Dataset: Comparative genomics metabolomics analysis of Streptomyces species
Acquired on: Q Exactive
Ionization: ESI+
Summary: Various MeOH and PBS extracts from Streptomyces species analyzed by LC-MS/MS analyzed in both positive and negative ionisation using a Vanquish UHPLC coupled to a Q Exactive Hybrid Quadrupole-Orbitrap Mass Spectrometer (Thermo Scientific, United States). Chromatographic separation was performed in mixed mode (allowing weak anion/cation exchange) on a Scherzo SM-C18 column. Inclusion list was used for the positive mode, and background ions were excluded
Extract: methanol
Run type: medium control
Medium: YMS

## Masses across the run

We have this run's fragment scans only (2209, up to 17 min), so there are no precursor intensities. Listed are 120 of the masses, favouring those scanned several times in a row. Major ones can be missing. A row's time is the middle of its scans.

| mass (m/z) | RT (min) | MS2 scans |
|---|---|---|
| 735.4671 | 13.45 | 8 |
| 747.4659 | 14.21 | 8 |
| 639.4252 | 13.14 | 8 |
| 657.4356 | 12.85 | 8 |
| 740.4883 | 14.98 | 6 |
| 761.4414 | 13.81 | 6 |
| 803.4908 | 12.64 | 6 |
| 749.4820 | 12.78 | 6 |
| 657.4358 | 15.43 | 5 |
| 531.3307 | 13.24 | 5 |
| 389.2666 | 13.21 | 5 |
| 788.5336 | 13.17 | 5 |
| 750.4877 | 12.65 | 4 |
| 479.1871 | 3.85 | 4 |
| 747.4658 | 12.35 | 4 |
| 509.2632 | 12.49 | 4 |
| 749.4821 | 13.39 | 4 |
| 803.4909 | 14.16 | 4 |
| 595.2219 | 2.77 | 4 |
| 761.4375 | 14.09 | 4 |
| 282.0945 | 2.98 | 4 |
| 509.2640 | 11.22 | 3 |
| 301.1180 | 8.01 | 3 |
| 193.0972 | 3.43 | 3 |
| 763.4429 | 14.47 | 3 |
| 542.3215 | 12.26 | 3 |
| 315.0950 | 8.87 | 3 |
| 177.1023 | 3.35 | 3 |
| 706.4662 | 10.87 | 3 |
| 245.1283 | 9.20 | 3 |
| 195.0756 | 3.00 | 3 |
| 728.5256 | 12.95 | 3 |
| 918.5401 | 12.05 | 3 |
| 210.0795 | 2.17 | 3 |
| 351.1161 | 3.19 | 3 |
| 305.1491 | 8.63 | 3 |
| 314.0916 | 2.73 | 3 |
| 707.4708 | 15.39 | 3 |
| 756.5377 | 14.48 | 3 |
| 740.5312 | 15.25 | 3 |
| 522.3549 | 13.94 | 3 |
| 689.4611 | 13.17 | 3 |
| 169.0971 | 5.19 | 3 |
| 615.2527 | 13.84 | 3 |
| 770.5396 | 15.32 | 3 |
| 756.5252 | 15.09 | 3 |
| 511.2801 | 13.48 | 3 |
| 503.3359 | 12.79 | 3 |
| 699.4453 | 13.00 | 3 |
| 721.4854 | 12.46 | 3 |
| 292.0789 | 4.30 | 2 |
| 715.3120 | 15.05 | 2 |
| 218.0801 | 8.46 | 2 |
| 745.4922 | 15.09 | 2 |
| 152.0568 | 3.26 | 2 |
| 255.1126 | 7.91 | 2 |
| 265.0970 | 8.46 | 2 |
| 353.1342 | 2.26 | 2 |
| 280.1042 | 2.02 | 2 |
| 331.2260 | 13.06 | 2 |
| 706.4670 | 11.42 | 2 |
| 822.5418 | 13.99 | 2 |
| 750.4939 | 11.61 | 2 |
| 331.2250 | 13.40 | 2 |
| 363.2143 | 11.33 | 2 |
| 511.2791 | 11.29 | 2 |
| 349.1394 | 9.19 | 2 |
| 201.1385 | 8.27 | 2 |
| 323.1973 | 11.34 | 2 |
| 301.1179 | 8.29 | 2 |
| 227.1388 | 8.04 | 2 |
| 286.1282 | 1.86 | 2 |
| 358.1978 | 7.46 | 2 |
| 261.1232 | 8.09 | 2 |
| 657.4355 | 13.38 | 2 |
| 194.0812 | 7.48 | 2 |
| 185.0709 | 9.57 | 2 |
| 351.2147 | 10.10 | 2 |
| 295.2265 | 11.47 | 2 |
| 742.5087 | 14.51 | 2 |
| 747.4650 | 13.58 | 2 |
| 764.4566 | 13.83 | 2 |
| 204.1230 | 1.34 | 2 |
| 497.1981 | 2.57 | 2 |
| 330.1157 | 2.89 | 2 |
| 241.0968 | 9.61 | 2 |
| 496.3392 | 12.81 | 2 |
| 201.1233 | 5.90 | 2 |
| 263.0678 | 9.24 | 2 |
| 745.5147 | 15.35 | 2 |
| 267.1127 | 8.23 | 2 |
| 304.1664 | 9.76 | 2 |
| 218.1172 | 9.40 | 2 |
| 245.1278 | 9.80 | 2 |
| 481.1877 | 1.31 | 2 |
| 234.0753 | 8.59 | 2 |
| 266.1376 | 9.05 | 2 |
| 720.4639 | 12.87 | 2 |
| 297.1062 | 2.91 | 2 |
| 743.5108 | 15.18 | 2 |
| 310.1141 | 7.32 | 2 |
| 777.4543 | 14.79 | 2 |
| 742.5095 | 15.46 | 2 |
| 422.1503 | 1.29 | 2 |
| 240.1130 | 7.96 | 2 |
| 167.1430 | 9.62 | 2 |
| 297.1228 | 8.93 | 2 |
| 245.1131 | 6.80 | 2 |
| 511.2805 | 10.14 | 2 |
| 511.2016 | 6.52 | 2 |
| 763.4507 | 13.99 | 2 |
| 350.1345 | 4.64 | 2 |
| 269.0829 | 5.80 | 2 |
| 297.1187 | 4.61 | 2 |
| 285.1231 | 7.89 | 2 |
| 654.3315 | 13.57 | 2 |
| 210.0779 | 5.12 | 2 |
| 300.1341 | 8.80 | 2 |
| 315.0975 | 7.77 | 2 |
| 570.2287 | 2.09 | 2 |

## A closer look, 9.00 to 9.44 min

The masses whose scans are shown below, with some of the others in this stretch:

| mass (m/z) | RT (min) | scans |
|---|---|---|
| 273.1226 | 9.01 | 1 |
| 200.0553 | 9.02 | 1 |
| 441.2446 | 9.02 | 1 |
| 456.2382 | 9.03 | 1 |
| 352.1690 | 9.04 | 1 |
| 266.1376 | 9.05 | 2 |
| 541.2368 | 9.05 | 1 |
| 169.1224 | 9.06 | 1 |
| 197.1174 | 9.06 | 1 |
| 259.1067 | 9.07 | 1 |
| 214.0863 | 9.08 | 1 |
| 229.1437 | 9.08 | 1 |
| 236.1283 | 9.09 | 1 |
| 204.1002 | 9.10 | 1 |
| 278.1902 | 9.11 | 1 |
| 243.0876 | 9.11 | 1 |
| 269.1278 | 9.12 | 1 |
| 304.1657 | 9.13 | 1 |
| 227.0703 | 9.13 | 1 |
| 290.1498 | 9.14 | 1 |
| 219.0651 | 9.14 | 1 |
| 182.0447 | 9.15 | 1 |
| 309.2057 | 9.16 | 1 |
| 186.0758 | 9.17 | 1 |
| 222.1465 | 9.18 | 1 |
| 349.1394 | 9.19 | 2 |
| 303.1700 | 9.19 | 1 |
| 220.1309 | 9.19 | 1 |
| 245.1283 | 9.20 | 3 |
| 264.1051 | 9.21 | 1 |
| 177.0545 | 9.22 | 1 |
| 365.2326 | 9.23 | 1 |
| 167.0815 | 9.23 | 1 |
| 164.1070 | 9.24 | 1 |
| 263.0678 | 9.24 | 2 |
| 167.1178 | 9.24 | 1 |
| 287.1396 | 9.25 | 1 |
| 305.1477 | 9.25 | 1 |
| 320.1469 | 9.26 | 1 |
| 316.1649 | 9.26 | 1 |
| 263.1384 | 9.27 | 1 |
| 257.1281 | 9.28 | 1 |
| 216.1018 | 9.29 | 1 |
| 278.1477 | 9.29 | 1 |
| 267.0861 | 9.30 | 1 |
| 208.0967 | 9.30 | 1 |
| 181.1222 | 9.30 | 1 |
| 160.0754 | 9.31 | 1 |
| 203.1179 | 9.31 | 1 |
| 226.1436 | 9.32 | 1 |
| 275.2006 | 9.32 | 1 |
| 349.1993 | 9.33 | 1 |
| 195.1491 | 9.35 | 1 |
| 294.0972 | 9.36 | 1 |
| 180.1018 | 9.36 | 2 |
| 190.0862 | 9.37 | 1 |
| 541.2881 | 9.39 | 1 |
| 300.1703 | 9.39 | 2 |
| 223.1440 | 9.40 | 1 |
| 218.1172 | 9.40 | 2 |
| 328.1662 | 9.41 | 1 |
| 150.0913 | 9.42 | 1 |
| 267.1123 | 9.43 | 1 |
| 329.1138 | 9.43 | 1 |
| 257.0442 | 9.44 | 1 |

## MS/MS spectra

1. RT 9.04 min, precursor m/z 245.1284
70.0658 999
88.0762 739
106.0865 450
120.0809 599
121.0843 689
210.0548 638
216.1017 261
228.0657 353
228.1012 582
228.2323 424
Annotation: [M+H]+ of C14H16N2O2; a weak lead is cyclo(L-Phe-D-Pro), O=C1NC(Cc2ccccc2)C(=O)N2CCCC12 or something close to it. Confidence 0.66.
Peak assignments:
216.1017 C13H14NO2+ loss of CH3N
120.0809 C8H10N+
106.0865 C4H12NO2+
88.0762 C4H10NO+
70.0658 C4H8N+
Chance of each structure for C14H16N2O2 [M+H]+:
cyclo(L-Phe-D-Pro), O=C1NC(Cc2ccccc2)C(=O)N2CCCC12 0.24
other 0.76

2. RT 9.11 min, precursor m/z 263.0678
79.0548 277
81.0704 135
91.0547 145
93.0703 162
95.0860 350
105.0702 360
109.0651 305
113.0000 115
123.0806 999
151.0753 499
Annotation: Ion formula probably C10H16O6P+. Confidence 0.51.
Peak assignments:
151.0753 C9H11O2+
123.0806 C8H11O+
113.0000 CH6O4P+
109.0651 C7H9O+
105.0702 C8H9+
95.0860 C7H11+
93.0703 C7H9+
91.0547 C7H7+
81.0704 C6H9+
79.0548 C6H7+
Chance of each structure for C10H15O6P [M+H]+:
COP1(=O)OCC2COC(=O)C2=C(C(C)C)O1 0.13
CCCC1=C2C(=O)OCC2COP(=O)(OC)O1 0.03
other 0.84

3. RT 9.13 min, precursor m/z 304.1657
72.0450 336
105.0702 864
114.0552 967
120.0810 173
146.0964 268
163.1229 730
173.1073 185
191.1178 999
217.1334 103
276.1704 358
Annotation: Ion formula probably C16H22N3O3+. Confidence 0.58.
Peak assignments:
276.1704 C15H22N3O2+ loss of CO
217.1334 C13H17N2O+ loss of C3H5NO2
191.1178 C11H15N2O+
173.1073 C11H13N2+
163.1229 C10H15N2+
146.0964 C10H12N+
120.0810 C8H10N+
114.0552 C5H8NO2+
105.0702 C8H9+
72.0450 C3H6NO+

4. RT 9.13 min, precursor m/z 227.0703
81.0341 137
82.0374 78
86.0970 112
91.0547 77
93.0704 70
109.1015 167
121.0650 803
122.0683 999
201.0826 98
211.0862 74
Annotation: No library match. No formula scored well. Low-mass fragments fit 121.0650 C8H9O+, 93.0704 C7H9+, 91.0547 C7H7+, 86.0970 C5H12N+.

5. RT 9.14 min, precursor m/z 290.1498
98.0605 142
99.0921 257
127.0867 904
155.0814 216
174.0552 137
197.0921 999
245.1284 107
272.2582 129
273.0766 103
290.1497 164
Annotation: C15H20N3O3+; most likely C15H19N3O3 as [M+H]+. No structure assigned. Confidence 0.93.
Peak assignments:
290.1497 C15H20N3O3+ precursor
245.1284 C14H17N2O2+ loss of CH3NO
197.0921 C9H13N2O3+ loss of C6H7N
174.0552 C10H8NO2+
155.0814 C7H11N2O2+
127.0867 C6H11N2O+
99.0921 C5H11N2+
98.0605 C5H8NO+

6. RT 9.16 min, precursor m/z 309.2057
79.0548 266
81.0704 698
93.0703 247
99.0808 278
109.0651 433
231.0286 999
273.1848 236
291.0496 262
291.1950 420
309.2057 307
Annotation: The ion is C18H29O4+. Confidence 0.96.
Peak assignments:
309.2057 C18H29O4+ precursor
291.1950 C18H27O3+ loss of H2O
273.1848 C18H25O2+ loss of 2 H2O
109.0651 C7H9O+
99.0808 C6H11O+
93.0703 C7H9+
81.0704 C6H9+
79.0548 C6H7+

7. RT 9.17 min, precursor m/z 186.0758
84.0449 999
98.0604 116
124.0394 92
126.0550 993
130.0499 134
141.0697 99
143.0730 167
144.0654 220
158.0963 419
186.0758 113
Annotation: The ion is C8H12NO4+. Confidence 1.00.
Peak assignments:
186.0758 C8H12NO4+ precursor
144.0654 C6H10NO3+ loss of C2H2O
130.0499 C5H8NO3+ loss of C3H4O
126.0550 C6H8NO2+ loss of C2H4O2
124.0394 C6H6NO2+ loss of C2H6O2
98.0604 C5H8NO+ loss of C3H4O3
84.0449 C4H6NO+
Chance of each structure:
CC(=O)NC1C2OCC(O2)C(O)C1O as [M+H-H2O]+ 0.06
N-acetylglucosamine, CC(=O)NC1C(O)OC(CO)C(O)C1O as [M+H-2H2O]+ 0.05
CC(=O)NC1=CC(O)C(CO)OC1O as [M+H-H2O]+ 0.03
other 0.86

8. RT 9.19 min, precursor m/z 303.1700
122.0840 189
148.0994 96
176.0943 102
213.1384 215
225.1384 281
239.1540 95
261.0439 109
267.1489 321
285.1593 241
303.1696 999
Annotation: C17H23N2O3+; most likely C17H22N2O3 as [M+H]+. No structure assigned. Confidence 0.97.
Peak assignments:
303.1696 C17H23N2O3+ precursor
285.1593 C17H21N2O2+ loss of H2O
267.1489 C17H19N2O+ loss of 2 H2O
239.1540 C16H19N2+ loss of CH2O2 + H2O
225.1384 C15H17N2+ loss of C2H6O3
213.1384 C14H17N2+ loss of C3H6O3
176.0943 C10H12N2O+•
148.0994 C9H12N2+•
122.0840 C7H10N2+•

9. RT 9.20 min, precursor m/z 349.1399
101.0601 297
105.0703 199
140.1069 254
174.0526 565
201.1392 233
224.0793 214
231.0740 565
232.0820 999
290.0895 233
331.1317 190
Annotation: Ion formula probably C17H21N2O6+. A better scan would help confirm this. Confidence 0.76.
Peak assignments:
290.0895 C14H14N2O5+•
232.0820 C9H14NO6+
231.0740 C9H13NO6+•
224.0793 C10H12N2O4+•
201.1392 C13H17N2+
140.1069 C8H14NO+
105.0703 C8H9+
101.0601 C5H9O2+

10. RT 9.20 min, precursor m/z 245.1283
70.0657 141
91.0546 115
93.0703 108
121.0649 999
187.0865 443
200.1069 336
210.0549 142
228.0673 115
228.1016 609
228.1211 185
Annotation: The ion is C14H17N2O2+. Confidence 0.98.
Peak assignments:
228.1016 C14H14NO2+ loss of NH3
200.1069 C13H14NO+ loss of CH3NO
187.0865 C11H11N2O+ loss of C3H6O
121.0649 C8H9O+
93.0703 C7H9+
91.0546 C7H7+
70.0657 C4H8N+

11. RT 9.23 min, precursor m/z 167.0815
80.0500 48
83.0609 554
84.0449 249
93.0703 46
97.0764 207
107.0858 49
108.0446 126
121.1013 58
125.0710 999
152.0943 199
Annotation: The ion is C8H11N2O2+. Confidence 1.00.
Peak assignments:
125.0710 C6H9N2O+ loss of C2H2O
108.0446 C6H6NO+ loss of C2H5NO
97.0764 C5H9N2+ loss of C3H2O2
93.0703 C7H9+ loss of CH2N2O2
84.0449 C4H6NO+ loss of C4H5NO
83.0609 C4H7N2+ loss of C4H4O2
80.0500 C5H6N+ loss of C3H5NO2

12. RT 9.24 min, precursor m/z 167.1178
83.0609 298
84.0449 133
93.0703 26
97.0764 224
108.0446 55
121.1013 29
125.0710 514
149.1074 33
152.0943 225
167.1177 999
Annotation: The ion is C9H15N2O+. Confidence 0.99.
Peak assignments:
167.1177 C9H15N2O+ precursor
152.0943 C8H12N2O+•
149.1074 C9H13N2+ loss of H2O
125.0710 C6H9N2O+ loss of C3H6
108.0446 C6H6NO+ loss of C3H9N
97.0764 C5H9N2+ loss of C4H6O
93.0703 C7H9+ loss of C2H6N2O
84.0449 C4H6NO+ loss of C5H9N
83.0609 C4H7N2+ loss of C5H8O

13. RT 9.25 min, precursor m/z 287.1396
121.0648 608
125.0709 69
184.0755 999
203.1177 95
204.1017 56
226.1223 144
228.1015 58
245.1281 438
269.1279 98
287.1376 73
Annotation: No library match. Candidate ion formulas, none certain: C16H19N2O3+ 0.69. Top candidate: [M+H]+ of C16H18N2O3. Assuming C16H19N2O3+: fragments: 269.1279 C16H17N2O2+, 245.1281 C14H17N2O2+, 228.1015 C14H14NO2+, 226.1223 C15H16NO+, 204.1017 C12H14NO2+, 203.1177 C12H15N2O+, 184.0755 C12H10NO+, 125.0709 C6H9N2O+, 121.0648 C8H9O+.

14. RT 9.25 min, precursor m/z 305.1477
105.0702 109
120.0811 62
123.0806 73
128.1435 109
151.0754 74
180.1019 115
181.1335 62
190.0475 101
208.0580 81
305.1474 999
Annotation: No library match. No formula scored well. Low-mass fragments fit 128.1435 C8H18N+, 123.0806 C8H11O+, 120.0811 C8H10N+, 105.0702 C8H9+. Commonly read as 120.0811 (phenylalanine immonium), though other structures fit.

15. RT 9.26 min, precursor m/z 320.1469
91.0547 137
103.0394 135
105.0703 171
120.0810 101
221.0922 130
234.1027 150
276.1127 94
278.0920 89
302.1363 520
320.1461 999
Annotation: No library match. Candidate ion formulas, none certain: C15H23NNaO5+ 0.11. Mass differences fit H2O to 302.1363. Low-mass fragments fit 120.0810 C8H10N+, 105.0703 C8H9+, 103.0394 C4H7O3+, 91.0547 C7H7+. Commonly read as 120.0810 (phenylalanine immonium), 91.0547 (benzyl or tropylium), though other structures fit.

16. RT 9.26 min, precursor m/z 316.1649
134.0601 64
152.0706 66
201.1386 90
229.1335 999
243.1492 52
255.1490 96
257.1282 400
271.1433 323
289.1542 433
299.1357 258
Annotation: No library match. Candidate ion formulas, none certain: C17H22N3O3+ 0.81. Top candidate: [M+H]+ of C17H21N3O3. Assuming C17H22N3O3+: assigned product ions: 289.1542 C16H21N2O3+, 257.1282 C15H17N2O2+, 255.1490 C16H19N2O+, 243.1492 C15H19N2O+, 229.1335 C14H17N2O+, 201.1386 C13H17N2+, 152.0706 C8H10NO2+, 134.0601 C8H8NO+. Mass differences fit HCN to 289.1542, CH3NO to 271.1433.

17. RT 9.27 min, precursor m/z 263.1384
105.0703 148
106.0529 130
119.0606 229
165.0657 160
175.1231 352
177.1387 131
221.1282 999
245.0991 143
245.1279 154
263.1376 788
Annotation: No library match. Candidate ion formulas, none certain: C14H19N2O3+ 0.90. Top candidate: [M+H]+ of C14H18N2O3. Assuming C14H19N2O3+: fragments: 245.1279 C14H17N2O2+, 221.1282 C12H17N2O2+, 177.1387 C11H17N2+, 175.1231 C11H15N2+, 165.0657 C8H9N2O2+, 119.0606 C7H7N2+, 105.0703 C8H9+. Mass differences fit H2O to 245.1279, C2H2O to 221.1282, C3H2O3 to 177.1387.

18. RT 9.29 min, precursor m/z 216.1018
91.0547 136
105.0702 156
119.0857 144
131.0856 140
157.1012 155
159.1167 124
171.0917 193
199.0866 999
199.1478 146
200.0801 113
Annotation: Ion formula probably C13H14NO2+. Much of the strong signal is not assigned to this ion.

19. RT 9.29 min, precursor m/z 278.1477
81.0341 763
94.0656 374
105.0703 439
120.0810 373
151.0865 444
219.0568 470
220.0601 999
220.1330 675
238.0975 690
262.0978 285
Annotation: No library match. No formula scored well. Low-mass fragments fit 151.0865 C8H11N2O+, 120.0810 C8H10N+, 105.0703 C8H9+, 94.0656 C6H8N+. Commonly read as 120.0810 (phenylalanine immonium), though other structures fit.

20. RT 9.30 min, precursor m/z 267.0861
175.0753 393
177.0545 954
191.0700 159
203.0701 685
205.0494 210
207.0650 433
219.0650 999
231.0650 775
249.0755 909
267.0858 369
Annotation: C13H15O6+; most likely C13H14O6 as [M+H]+. No structure assigned. Confidence 0.87.
Peak assignments:
267.0858 C13H15O6+ precursor
249.0755 C13H13O5+ loss of H2O
231.0650 C13H11O4+ loss of 2 H2O
219.0650 C12H11O4+ loss of CH4O2
207.0650 C11H11O4+ loss of C2H4O2
205.0494 C11H9O4+ loss of C2H6O2
203.0701 C12H11O3+ loss of CH2O2 + H2O
191.0700 C11H11O3+ loss of C2H4O3
177.0545 C10H9O3+ loss of C3H6O3
175.0753 C11H11O2+ loss of C2H4O4

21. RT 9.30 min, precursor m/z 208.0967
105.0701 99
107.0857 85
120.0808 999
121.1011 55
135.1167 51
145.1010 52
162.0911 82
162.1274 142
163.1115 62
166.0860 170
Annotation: Level 3: C11H13NO3 | [M+H]+ | N-acetylphenylalanine or isomer | CC(=O)NC(Cc1ccccc1)C(=O)O. Class: Organic acids and derivatives > Carboxylic acids and derivatives.
Peak assignments:
166.0860 C9H12NO2+ loss of C2H2O
162.0911 C10H12NO+ loss of CH2O2
120.0808 C8H10N+ loss of C3H4O3

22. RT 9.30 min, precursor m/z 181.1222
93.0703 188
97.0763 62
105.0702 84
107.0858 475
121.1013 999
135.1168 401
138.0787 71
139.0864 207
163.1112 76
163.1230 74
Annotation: C11H17O2+; most likely C11H16O2 as [M+H]+. No structure assigned. Confidence 0.90.
Peak assignments:
163.1112 C11H15O+ loss of H2O
135.1168 C10H15+ loss of CH2O2
121.1013 C9H13+ loss of C2H4O2
107.0858 C8H11+ loss of C3H6O2
105.0702 C8H9+ loss of C3H8O2
93.0703 C7H9+ loss of C4H8O2
Chance of each structure for C11H16O2 [M+H]+:
Dihydroactinidiolide, CC1(C)CCCC2(C)OC(=O)C=C12 0.10
7-oxatricyclo[4.3.3.01,6]dodecan-8-one, O=C1CC23CCCCC2(CCC3)O1 0.06
1,2-dimethyl-5-oxatricyclo[4.4.0.02,8]decan-4-one, CC12CC(=O)OC3CC1CCC32C 0.05
other 0.79

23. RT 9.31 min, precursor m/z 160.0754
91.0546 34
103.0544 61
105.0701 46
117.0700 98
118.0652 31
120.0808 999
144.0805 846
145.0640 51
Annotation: The ion is C10H10NO+. Confidence 0.98.
Peak assignments:
117.0700 C9H9+ loss of HNCO
105.0701 C8H9+ loss of C2HNO
103.0544 C8H7+ loss of C2H3NO

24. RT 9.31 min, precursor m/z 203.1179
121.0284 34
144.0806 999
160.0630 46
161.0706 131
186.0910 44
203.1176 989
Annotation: C12H15N2O+; most likely C12H14N2O as [M+H]+. No structure assigned. Confidence 0.92. Class: Indoles and derivatives.
Peak assignments:
203.1176 C12H15N2O+ precursor
186.0910 C12H12NO+ loss of NH3
161.0706 C9H9N2O+ loss of C3H6
144.0806 C10H10N+ loss of C2H5NO
Chance of each structure for C12H14N2O [M+H]+:
N-Acetyltryptamine, CC(=O)NCCc1c[nH]c2ccccc12 0.36
other 0.64

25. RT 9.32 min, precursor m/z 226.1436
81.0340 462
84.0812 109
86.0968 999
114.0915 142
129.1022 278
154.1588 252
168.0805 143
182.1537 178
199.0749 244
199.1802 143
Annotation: C12H20NO3+; most likely C12H19NO3 as [M+H]+. No structure assigned. Confidence 0.84.
Peak assignments:
182.1537 C11H20NO+ loss of CO2
154.1588 C10H20N+ loss of C2O3
114.0915 C6H12NO+
86.0968 C5H12N+
84.0812 C5H10N+
81.0340 C5H5O+

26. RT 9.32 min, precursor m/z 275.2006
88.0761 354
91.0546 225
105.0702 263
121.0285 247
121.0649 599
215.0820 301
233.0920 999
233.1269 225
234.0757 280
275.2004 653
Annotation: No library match. No formula scored well. Low-mass fragments fit 121.0649 C8H9O+, 105.0702 C8H9+, 91.0546 C7H7+. Commonly read as 91.0546 (benzyl or tropylium), though other structures fit.

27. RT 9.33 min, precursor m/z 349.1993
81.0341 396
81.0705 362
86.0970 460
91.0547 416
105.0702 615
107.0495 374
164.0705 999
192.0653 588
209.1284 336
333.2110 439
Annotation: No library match. No formula scored well. Low-mass fragments fit 107.0495 C7H7O+, 105.0702 C8H9+, 91.0547 C7H7+, 86.0970 C5H12N+, 81.0705 C6H9+. Commonly read as 91.0547 (benzyl or tropylium), 86.0970 (leucine or isoleucine immonium), though other structures fit.

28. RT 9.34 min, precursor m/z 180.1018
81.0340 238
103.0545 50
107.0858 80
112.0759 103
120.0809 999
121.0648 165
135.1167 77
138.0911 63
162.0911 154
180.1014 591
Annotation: The ion is C10H14NO2+. Confidence 1.00.
Peak assignments:
180.1014 C10H14NO2+ precursor
162.0911 C10H12NO+ loss of H2O
138.0911 C8H12NO+ loss of C2H2O
121.0648 C8H9O+ loss of C2H5NO
120.0809 C8H10N+ loss of C2H4O2
112.0759 C6H10NO+ loss of C4H4O
107.0858 C8H11+ loss of C2H3NO2
103.0545 C8H7+ loss of C2H7NO2
81.0340 C5H5O+ loss of C5H9NO

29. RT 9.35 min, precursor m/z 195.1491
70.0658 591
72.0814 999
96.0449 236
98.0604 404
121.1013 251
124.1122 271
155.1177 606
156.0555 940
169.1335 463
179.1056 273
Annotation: Ion formula probably C11H19N2O+. This ion alone may not settle the call. Confidence 0.68.
Peak assignments:
169.1335 C9H17N2O+ loss of C2H2
155.1177 C8H15N2O+ loss of C3H4
124.1122 C8H14N+ loss of C3H5NO
121.1013 C9H13+ loss of C2H6N2O
98.0604 C5H8NO+ loss of C6H11N
96.0449 C5H6NO+ loss of C6H13N
72.0814 C4H10N+
70.0658 C4H8N+

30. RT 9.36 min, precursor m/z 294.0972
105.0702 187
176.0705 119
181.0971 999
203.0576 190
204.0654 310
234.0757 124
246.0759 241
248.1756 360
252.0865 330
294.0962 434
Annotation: C14H16NO6+; most likely C14H15NO6 as [M+H]+. No structure assigned. Confidence 0.76.
Peak assignments:
294.0962 C14H16NO6+ precursor
252.0865 C12H14NO5+ loss of C2H2O
246.0759 C13H12NO4+ loss of CH4O2
234.0757 C12H12NO4+ loss of C2H4O2
204.0654 C11H10NO3+ loss of C3H6O3
203.0576 C11H9NO3+•
176.0705 C10H10NO2+
105.0702 C8H9+

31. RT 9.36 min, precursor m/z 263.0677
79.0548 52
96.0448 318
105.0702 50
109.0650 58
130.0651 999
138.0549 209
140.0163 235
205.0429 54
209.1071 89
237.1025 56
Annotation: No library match. No formula scored well. Low-mass fragments fit 138.0549 C7H8NO2+, 130.0651 C9H8N+, 109.0650 C7H9O+, 96.0448 C5H6NO+, 79.0548 C6H7+. Commonly read as 130.0651 (indole methylene), though other structures fit.

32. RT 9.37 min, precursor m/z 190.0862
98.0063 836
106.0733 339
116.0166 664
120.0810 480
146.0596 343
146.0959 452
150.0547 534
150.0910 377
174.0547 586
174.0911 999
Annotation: Ion formula probably C11H12NO2+. Confidence 0.60.
Peak assignments:
174.0547 C10H8NO2+ loss of CH4
150.0547 C8H8NO2+ loss of C3H4
146.0959 C10H12N+ loss of CO2
146.0596 C9H8NO+ loss of C2H4O
120.0810 C8H10N+ loss of C3H2O2

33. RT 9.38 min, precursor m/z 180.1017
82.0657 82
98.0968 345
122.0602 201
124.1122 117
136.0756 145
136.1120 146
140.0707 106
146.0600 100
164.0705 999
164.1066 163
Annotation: C10H14NO2+; most likely C10H13NO2 as [M+H]+. No structure assigned. Confidence 0.84.
Peak assignments:
164.0705 C9H10NO2+ loss of CH4
146.0600 C9H8NO+
140.0707 C7H10NO2+ loss of C3H4
136.1120 C9H14N+ loss of CO2
136.0756 C8H10NO+ loss of C2H4O
124.1122 C8H14N+ loss of C2O2
122.0602 C7H8NO+ loss of C3H6O
98.0968 C6H12N+ loss of C4H2O2
82.0657 C5H8N+ loss of C5H6O2

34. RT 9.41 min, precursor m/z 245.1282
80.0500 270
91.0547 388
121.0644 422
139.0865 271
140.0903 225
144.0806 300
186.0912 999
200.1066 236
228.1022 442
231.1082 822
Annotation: Ion formula probably C14H17N2O2+. Confidence 0.82.
Peak assignments:
228.1022 C14H14NO2+ loss of NH3
200.1066 C13H14NO+ loss of CH3NO
186.0912 C12H12NO+ loss of C2H5NO
144.0806 C10H10N+
139.0865 C7H11N2O+
121.0644 C8H9O+
91.0547 C7H7+
80.0500 C5H6N+

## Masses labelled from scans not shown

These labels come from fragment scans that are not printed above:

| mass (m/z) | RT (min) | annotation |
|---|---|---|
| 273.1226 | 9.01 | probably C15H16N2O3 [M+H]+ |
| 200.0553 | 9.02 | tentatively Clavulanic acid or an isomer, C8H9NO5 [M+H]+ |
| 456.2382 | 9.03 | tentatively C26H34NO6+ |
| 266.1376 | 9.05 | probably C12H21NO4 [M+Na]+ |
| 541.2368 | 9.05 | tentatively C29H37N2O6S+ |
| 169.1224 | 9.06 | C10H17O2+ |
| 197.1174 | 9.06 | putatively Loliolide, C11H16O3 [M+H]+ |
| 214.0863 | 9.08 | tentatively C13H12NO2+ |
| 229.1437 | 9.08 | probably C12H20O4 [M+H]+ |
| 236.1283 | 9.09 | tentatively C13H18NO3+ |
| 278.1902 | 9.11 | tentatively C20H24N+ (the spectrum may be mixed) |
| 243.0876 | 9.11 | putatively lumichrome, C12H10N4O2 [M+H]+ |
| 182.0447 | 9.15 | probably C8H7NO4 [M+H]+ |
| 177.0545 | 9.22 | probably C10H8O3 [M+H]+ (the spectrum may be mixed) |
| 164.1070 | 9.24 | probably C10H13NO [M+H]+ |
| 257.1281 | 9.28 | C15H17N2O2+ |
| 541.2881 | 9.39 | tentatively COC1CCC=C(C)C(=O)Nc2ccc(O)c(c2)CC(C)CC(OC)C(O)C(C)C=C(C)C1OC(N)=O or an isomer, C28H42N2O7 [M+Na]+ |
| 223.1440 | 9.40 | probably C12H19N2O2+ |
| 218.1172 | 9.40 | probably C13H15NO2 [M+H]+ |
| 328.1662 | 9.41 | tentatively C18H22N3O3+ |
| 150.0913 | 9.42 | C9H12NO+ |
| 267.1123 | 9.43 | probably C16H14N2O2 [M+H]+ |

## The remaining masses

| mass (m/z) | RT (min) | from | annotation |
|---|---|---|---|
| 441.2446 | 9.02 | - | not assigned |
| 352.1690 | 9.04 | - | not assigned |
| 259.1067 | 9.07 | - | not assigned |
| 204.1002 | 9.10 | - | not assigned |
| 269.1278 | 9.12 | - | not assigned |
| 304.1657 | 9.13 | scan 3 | tentatively C16H22N3O3+ |
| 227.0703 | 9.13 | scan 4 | not assigned |
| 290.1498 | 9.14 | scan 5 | probably C15H19N3O3 [M+H]+ |
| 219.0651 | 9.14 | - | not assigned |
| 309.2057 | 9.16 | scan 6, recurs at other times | C18H29O4+ (perhaps background, or a peak's tail) |
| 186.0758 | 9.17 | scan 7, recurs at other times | C8H12NO4+ (perhaps background, or a peak's tail) |
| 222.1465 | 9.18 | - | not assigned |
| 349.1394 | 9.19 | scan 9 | tentatively C17H21N2O6+ |
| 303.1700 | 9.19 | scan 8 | probably C17H22N2O3 [M+H]+ |
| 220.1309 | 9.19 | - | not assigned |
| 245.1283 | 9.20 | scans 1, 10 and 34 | tentatively cyclo(L-Phe-D-Pro) or an isomer, C14H16N2O2 [M+H]+ |
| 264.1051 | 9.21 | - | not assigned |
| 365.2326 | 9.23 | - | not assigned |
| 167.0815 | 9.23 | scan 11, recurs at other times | C8H11N2O2+ (perhaps background, or a peak's tail) |
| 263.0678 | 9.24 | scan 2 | tentatively C10H16O6P+ |
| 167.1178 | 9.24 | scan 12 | C9H15N2O+ |
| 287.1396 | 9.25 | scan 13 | not assigned |
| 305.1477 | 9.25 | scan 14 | not assigned |
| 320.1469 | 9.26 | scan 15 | not assigned |
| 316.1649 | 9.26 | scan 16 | not assigned |
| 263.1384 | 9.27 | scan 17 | not assigned |
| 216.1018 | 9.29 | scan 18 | tentatively C13H14NO2+ (the spectrum may be mixed) |
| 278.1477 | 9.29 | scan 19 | not assigned |
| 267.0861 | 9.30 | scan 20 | probably C13H14O6 [M+H]+ |
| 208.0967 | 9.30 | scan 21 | tentatively N-acetylphenylalanine or an isomer, C11H13NO3 [M+H]+ |
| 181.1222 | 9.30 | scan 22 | probably C11H16O2 [M+H]+ |
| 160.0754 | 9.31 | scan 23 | C10H10NO+ |
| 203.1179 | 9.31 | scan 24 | probably C12H14N2O [M+H]+ |
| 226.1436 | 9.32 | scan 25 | probably C12H19NO3 [M+H]+ |
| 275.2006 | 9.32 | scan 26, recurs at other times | not assigned (perhaps background, or a peak's tail) |
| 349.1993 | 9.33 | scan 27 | not assigned |
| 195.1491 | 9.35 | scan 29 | tentatively C11H19N2O+ |
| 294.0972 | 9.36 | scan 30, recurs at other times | probably C14H15NO6 [M+H]+ (perhaps background, or a peak's tail) |
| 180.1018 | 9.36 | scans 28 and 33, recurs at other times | probably C10H13NO2 [M+H]+ (perhaps background, or a peak's tail) |
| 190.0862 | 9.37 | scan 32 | tentatively C11H12NO2+ |
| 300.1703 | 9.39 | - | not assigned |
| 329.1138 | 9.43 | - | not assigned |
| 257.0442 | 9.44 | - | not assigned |